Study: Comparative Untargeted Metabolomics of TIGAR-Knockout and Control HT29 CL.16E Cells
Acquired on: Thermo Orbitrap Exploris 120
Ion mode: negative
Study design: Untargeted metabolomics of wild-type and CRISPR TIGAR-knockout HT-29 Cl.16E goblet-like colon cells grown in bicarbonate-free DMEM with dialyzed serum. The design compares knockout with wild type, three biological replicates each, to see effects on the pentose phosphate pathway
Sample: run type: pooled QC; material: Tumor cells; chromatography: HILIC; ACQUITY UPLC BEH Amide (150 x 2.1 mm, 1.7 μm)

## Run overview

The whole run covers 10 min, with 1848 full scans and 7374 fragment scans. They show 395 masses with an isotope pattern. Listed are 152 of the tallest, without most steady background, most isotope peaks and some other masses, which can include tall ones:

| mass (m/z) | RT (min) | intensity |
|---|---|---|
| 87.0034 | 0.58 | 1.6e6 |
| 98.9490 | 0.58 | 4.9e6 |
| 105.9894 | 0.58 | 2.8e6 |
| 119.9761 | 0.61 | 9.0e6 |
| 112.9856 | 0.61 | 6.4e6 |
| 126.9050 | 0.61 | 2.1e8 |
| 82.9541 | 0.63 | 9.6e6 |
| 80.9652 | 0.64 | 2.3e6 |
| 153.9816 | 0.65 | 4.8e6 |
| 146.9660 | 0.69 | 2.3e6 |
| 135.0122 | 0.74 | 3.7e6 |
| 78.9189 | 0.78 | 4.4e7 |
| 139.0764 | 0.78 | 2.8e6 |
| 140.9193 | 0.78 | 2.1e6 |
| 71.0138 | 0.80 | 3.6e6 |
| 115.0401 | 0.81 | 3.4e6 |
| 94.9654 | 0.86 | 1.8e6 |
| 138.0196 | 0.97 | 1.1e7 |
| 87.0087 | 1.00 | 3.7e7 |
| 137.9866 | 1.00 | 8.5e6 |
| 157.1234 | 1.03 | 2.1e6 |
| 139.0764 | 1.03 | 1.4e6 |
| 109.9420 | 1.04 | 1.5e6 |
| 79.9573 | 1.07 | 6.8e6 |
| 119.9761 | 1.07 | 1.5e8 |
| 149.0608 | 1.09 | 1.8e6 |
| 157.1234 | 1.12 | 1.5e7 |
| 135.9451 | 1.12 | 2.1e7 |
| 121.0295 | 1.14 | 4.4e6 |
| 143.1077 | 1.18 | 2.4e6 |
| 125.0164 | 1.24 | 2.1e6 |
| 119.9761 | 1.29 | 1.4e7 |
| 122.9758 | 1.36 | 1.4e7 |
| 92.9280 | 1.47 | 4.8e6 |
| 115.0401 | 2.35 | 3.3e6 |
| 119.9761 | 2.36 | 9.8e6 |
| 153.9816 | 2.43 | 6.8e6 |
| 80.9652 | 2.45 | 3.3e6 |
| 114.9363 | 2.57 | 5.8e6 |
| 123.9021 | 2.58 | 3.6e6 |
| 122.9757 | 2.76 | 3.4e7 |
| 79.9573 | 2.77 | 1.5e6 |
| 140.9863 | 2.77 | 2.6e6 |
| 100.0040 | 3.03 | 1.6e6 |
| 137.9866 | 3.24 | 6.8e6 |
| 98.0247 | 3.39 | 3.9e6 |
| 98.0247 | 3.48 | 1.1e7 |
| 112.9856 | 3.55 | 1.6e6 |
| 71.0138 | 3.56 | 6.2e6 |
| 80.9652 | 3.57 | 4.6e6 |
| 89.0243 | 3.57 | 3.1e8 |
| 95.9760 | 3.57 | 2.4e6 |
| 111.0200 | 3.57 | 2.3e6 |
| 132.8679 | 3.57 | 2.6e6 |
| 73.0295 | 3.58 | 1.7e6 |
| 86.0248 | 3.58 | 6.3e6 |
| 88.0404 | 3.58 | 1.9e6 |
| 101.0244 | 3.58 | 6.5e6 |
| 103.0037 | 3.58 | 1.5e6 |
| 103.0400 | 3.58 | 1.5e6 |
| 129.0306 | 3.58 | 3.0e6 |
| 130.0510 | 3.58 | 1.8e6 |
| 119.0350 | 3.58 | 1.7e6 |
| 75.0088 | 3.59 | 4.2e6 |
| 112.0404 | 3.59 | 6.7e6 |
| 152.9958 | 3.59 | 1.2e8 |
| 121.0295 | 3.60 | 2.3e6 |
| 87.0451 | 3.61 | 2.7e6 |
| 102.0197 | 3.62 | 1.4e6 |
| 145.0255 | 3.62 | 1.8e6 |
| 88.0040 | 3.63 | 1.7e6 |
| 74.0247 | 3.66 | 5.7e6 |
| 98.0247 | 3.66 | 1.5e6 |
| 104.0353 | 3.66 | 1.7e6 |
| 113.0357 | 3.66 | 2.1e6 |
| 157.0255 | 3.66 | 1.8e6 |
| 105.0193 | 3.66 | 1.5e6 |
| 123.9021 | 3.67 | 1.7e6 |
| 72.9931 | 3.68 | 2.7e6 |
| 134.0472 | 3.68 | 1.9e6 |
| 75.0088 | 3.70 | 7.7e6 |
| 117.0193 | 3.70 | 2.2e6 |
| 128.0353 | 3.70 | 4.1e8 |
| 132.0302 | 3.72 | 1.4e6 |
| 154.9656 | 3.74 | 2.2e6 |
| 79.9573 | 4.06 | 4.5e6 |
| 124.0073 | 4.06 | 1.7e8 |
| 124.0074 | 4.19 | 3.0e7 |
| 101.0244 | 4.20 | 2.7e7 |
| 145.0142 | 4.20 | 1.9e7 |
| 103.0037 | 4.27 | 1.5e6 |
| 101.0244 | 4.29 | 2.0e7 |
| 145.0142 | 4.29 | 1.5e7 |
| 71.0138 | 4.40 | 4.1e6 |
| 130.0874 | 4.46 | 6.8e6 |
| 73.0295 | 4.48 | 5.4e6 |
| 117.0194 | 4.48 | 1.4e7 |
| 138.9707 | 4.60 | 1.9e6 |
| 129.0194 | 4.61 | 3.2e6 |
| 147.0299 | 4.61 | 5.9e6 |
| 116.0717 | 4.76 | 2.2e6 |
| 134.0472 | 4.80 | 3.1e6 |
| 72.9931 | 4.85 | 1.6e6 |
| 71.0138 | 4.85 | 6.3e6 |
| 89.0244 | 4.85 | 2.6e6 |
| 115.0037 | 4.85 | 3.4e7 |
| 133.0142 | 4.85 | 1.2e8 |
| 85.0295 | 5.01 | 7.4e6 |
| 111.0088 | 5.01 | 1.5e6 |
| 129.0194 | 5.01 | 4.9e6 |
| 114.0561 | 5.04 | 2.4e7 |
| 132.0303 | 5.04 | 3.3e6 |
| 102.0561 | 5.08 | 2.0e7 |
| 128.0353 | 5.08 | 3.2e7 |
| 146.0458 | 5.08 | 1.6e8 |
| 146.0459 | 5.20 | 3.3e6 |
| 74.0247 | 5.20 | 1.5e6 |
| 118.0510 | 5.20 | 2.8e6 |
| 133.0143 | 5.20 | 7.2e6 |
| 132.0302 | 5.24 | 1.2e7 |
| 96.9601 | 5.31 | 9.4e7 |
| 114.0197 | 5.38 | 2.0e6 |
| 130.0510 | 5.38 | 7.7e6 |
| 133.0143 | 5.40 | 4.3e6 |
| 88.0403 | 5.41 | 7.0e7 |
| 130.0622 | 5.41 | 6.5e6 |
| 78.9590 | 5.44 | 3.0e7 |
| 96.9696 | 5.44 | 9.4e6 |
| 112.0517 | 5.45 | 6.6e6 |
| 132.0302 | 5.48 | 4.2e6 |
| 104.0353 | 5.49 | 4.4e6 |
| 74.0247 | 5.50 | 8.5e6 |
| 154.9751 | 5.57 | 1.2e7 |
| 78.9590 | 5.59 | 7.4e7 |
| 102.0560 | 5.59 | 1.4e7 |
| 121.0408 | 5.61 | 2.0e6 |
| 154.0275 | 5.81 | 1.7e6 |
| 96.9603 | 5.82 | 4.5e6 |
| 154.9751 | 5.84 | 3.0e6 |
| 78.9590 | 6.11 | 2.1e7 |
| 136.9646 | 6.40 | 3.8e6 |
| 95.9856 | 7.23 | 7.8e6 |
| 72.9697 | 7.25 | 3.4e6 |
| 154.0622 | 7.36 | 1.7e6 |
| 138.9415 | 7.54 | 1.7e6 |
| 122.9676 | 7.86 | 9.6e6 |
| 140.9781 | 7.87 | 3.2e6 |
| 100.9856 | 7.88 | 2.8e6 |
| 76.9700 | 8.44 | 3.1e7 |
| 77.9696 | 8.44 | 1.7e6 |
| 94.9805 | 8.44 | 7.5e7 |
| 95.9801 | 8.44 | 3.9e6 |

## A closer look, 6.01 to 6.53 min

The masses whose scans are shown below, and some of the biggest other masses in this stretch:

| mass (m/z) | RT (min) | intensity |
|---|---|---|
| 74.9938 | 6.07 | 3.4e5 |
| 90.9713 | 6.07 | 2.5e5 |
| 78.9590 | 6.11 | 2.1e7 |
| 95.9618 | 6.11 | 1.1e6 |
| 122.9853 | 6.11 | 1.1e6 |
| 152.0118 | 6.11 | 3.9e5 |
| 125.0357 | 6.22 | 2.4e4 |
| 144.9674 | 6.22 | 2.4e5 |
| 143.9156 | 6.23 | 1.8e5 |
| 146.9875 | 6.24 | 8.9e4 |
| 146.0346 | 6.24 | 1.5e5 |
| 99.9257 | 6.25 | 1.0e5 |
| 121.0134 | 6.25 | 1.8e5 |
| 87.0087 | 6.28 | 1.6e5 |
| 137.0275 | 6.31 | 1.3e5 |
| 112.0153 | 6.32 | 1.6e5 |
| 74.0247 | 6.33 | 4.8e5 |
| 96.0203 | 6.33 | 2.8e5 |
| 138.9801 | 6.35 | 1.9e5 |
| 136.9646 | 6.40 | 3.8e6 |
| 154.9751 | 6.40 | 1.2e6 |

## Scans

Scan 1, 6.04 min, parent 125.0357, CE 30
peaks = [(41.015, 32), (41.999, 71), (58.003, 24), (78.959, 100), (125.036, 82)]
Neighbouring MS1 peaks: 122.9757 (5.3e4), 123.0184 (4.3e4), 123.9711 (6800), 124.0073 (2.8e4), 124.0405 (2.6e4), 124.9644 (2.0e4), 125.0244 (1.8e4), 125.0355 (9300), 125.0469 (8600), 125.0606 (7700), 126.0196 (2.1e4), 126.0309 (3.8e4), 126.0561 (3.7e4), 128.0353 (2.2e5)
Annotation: Composition C5H5N2O2-; not identified further. The spectrum may be mixed.

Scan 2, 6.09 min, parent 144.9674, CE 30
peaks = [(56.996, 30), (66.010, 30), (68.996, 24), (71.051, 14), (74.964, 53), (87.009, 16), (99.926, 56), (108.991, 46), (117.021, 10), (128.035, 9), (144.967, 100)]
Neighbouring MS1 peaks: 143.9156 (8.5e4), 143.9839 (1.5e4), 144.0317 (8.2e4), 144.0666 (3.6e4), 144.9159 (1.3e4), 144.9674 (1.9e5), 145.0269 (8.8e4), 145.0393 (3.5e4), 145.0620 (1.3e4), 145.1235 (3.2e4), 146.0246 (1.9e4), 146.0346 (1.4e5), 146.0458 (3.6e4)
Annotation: Composition C3HClF3O-; not identified further. Estimated probability 0.97. The spectrum may be mixed.
Peaks:
  56.996 F3- loss of C3HClO
  68.996 CF3- loss of C2HClO
  74.964 C2ClO- loss of CHF3
  108.991 C3F3O- loss of HCl
  144.967 precursor

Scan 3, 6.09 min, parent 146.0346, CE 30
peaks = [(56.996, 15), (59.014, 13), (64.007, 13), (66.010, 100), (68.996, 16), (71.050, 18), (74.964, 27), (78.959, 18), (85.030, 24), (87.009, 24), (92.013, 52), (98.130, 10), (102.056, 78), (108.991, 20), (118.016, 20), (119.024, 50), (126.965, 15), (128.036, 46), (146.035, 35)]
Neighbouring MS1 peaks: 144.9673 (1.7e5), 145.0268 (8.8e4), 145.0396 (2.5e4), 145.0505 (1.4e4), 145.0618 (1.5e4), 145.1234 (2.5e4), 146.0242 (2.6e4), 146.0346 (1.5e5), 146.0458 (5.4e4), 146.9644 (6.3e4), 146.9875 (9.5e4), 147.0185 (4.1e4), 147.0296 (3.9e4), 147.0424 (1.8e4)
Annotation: Neutral losses: HCN to 119.024. Fragments with one fitting formula: 87.009 C3H3O3-, 85.030 C4H5O2-. No formula scored well. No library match.

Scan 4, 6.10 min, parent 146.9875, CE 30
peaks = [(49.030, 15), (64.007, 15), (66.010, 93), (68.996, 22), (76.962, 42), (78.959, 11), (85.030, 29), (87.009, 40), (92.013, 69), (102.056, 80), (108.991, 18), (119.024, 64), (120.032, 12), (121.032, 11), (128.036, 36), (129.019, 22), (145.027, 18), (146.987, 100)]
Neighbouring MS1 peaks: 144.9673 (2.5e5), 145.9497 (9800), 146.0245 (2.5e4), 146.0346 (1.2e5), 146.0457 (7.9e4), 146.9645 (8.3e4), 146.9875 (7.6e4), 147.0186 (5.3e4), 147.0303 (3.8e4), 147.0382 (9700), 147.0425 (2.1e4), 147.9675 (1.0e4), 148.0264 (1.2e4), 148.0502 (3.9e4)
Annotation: Fragments with one fitting formula: 87.009 C3H3O3-. No formula scored well. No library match. The spectrum may be mixed.

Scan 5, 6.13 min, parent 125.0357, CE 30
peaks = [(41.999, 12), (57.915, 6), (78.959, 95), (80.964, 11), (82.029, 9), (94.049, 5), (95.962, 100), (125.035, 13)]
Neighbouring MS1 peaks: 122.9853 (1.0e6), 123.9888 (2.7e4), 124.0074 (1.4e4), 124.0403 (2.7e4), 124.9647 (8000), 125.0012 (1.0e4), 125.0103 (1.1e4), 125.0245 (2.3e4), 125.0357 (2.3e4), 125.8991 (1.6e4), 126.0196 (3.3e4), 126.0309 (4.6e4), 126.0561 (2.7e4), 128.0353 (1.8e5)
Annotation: Composition C5H5N2O2-; not identified further. This scan alone may not settle the call. Some main peaks are unassigned, so the spectrum may be mixed. The spectrum may be mixed.

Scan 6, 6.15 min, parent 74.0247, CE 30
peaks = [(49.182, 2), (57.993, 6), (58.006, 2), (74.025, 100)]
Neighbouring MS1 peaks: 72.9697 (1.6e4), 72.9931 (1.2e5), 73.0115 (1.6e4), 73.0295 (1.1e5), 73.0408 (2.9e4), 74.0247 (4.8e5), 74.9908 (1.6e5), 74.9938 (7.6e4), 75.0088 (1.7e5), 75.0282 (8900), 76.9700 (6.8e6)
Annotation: Tentatively Acetohydroxamic acid, CC(=O)NO or a related isomer (C2H5NO2, [M-H]-). Estimated probability 0.51. Class: Carboxylic acids and derivatives.
Peaks:
  57.993 CNO2- loss of CH4
  74.025 precursor
Structure candidates for C2H5NO2 [M-H]-, most likely first:
  Acetohydroxamic acid, CC(=O)NO (0.24)
  other (0.76)

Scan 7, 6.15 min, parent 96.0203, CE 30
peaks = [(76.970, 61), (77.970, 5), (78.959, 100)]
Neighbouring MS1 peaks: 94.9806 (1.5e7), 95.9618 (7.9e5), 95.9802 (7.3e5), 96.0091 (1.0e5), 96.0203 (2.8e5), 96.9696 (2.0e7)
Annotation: Likely inorganic or metal-containing ion. Estimated probability 0.80. The spectrum may be mixed.

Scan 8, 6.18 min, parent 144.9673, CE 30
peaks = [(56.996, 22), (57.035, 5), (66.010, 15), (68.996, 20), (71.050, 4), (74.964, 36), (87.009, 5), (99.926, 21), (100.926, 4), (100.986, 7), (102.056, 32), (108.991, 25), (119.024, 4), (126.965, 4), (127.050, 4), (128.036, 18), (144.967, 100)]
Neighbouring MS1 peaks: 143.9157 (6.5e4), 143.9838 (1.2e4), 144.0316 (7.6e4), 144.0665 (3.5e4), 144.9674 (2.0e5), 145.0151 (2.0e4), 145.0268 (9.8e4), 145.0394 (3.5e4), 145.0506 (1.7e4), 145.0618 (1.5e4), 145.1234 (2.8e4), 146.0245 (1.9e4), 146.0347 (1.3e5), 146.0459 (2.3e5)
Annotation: Tentatively 3-chloro-1,1,1-trifluoropropan-2-one, O=C(CCl)C(F)(F)F (C3H2ClF3O, [M-H]-). The spectrum may be mixed.

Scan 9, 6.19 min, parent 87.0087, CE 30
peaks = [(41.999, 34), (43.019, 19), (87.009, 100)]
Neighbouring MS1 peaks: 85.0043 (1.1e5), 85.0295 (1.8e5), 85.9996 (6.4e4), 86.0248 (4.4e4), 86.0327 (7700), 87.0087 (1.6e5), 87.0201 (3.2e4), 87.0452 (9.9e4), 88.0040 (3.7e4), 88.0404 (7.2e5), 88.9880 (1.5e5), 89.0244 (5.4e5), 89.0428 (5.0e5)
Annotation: Composition C3H3O3-; not identified further.

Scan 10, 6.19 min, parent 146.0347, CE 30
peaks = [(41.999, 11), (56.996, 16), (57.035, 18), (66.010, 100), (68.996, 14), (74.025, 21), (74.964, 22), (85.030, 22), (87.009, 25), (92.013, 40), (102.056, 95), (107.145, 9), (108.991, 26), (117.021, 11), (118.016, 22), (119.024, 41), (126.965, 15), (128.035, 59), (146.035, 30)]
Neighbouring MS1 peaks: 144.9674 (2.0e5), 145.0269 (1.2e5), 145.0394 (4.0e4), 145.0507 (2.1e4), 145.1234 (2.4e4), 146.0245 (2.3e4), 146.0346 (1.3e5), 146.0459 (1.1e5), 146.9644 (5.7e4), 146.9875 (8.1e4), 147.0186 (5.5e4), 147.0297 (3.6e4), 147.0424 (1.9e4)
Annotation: Neutral losses: HCN to 119.024. Fragments with one fitting formula: 87.009 C3H3O3-, 85.030 C4H5O2-, 74.025 C2H4NO2-. Often a marker: 74.025 (glycinate); isomers are possible. No formula scored well. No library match. The spectrum may be mixed.

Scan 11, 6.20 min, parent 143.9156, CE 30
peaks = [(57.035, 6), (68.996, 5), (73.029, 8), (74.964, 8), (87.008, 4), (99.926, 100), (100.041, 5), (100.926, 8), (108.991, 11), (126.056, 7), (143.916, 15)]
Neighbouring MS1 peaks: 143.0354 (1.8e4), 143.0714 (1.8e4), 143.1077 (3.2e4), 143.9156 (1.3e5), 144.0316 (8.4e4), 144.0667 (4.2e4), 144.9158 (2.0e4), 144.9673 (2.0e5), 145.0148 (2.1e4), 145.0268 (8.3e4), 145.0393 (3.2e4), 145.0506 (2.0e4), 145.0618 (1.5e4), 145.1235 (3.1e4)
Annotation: Neutral losses: CO2 to 99.926. No formula scored well. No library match.

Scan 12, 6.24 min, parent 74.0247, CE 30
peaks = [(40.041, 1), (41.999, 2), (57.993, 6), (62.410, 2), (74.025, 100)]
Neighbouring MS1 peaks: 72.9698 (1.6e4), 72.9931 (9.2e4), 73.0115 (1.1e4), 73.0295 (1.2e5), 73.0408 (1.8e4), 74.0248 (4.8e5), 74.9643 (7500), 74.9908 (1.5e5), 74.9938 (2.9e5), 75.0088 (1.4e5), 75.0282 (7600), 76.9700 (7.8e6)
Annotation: Composition C2H4NO2-; not identified further. Estimated probability 0.99.
Peaks:
  41.999 CNO- loss of CH4O
  57.993 CNO2- loss of CH4
  74.025 precursor

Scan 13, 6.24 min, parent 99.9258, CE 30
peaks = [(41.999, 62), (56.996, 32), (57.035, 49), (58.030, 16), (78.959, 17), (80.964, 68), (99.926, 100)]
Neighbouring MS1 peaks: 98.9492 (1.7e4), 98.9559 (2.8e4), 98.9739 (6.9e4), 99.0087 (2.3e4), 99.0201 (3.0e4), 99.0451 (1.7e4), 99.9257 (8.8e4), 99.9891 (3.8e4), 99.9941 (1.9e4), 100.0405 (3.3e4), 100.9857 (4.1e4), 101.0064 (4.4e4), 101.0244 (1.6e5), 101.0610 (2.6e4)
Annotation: No formula scored well. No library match. The spectrum may be mixed.

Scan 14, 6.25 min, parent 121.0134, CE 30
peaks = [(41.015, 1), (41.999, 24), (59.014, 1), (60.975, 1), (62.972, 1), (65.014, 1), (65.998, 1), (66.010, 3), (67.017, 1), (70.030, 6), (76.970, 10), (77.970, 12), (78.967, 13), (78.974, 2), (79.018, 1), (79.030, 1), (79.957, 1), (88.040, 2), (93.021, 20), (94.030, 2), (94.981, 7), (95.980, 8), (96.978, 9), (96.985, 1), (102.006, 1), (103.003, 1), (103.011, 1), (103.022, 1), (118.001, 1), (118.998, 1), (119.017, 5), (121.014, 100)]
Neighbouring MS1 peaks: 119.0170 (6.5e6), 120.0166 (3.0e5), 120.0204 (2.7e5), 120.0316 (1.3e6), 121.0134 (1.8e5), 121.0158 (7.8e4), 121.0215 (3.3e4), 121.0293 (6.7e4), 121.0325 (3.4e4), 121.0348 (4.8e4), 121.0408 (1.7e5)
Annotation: Neutral losses: C3H6 to 78.967. Fragments with one fitting formula: 70.030 C3H4NO-. No formula scored well. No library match. The spectrum may be mixed.

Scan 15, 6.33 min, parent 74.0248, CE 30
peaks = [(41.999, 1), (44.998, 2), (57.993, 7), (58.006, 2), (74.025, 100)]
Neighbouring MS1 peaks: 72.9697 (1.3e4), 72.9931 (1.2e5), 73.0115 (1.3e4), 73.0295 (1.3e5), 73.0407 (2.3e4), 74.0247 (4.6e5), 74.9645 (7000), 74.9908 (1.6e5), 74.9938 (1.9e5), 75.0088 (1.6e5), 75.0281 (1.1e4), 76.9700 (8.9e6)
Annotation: Ion C2H4NO2-, likely [M-H]- of C2H5NO2; structure open. Estimated probability 0.99. Class: Carboxylic acids and derivatives.
Peaks:
  41.999 CNO- loss of CH4O
  44.998 CHO2- loss of CH3N
  57.993 CNO2- loss of CH4
  74.025 precursor
Structure candidates for C2H5NO2 [M-H]-, most likely first:
  Acetohydroxamic acid, CC(=O)NO (0.42)
  Glycine, NCC(=O)O (0.05)
  other (0.53)

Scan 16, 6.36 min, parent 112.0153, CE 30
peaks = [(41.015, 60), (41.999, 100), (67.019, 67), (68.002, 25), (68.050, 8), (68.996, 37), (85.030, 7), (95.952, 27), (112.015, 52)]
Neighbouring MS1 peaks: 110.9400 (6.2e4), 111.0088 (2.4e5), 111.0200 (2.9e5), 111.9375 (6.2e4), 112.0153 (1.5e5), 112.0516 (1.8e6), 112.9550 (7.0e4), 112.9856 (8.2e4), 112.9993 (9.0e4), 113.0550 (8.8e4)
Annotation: Ion C3H2N3O2-, likely [M-H]- of C3H3N3O2; structure open. Estimated probability 0.87. The spectrum may be mixed.
Peaks:
  41.999 CNO- loss of C2H2N2O
  68.002 C2N2O-•
  112.015 precursor
Structure candidates for C3H3N3O2 [M-H]-, most likely first:
  2-amino-1H-imidazole-4,5-dione, NC1=NC(=O)C(=O)N1 (0.19)
  1H-1,3,5-triazine-2,4-dione, O=c1nc[nH]c(=O)[nH]1 (0.10)
  2H-1,2,4-triazine-3,5-dione, O=c1cn[nH]c(=O)[nH]1 (0.06)
  other (0.65)

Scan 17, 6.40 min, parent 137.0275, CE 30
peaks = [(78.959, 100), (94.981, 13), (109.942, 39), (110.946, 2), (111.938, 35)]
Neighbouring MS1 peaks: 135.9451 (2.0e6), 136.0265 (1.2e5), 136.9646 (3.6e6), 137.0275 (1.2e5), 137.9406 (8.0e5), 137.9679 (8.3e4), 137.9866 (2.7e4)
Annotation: Likely inorganic or metal-containing ion. Estimated probability 0.80. The spectrum may be mixed.

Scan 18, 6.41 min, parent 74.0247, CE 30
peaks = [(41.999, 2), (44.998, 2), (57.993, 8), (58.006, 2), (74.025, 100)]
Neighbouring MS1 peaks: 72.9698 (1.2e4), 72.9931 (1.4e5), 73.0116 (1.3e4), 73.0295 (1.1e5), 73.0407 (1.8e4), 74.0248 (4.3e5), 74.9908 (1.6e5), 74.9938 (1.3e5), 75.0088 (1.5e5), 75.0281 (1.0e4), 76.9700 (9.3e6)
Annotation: Ion C2H4NO2-, likely [M-H]- of C2H5NO2; structure open. Estimated probability 0.99. Class: Carboxylic acids and derivatives.
Peaks:
  41.999 CNO- loss of CH4O
  44.998 CHO2- loss of CH3N
  57.993 CNO2- loss of CH4
  74.025 precursor
Structure candidates for C2H5NO2 [M-H]-, most likely first:
  Acetohydroxamic acid, CC(=O)NO (0.42)
  Glycine, NCC(=O)O (0.05)
  other (0.53)

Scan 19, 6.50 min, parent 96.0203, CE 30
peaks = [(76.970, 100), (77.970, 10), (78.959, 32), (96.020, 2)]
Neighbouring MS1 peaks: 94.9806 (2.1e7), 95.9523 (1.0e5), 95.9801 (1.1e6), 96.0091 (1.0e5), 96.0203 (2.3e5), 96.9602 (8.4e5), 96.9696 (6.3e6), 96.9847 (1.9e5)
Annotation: Likely inorganic or metal-containing ion. Estimated probability 0.80. The spectrum may be mixed.

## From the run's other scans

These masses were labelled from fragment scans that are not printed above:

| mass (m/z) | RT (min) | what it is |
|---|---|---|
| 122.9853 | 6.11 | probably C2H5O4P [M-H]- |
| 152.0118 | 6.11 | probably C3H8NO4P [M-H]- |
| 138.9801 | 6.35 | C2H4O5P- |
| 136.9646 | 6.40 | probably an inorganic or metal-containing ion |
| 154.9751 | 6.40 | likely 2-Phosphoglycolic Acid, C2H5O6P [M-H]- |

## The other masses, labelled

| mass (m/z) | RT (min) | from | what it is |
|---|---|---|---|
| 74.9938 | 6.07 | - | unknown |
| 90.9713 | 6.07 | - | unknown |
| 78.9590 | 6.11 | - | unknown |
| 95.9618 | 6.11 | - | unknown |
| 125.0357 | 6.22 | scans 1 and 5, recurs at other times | probably C5H5N2O2- (the spectrum may be mixed) (perhaps background, or a peak's tail) |
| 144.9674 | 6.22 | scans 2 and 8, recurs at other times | tentatively 3-chloro-1,1,1-trifluoropropan-2-one, C3H2ClF3O [M-H]- (the spectrum may be mixed) (perhaps background, or a peak's tail) |
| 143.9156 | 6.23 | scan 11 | unknown |
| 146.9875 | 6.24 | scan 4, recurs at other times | unknown (perhaps background, or a peak's tail) |
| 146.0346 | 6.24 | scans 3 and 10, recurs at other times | unknown (perhaps background, or a peak's tail) |
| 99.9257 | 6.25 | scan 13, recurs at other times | unknown (perhaps background, or a peak's tail) |
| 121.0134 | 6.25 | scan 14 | unknown |
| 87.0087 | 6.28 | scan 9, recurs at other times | probably C3H3O3- (perhaps background, or a peak's tail) |
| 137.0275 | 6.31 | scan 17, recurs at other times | probably an inorganic or metal-containing ion (perhaps background, or a peak's tail) |
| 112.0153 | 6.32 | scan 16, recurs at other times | probably C3H3N3O2 [M-H]- (the spectrum may be mixed) (perhaps background, or a peak's tail) |
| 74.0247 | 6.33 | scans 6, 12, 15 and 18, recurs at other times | tentatively Acetohydroxamic acid or an isomer, C2H5NO2 [M-H]- (perhaps background, or a peak's tail) |
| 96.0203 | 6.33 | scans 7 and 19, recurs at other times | probably an inorganic or metal-containing ion (perhaps background, or a peak's tail) |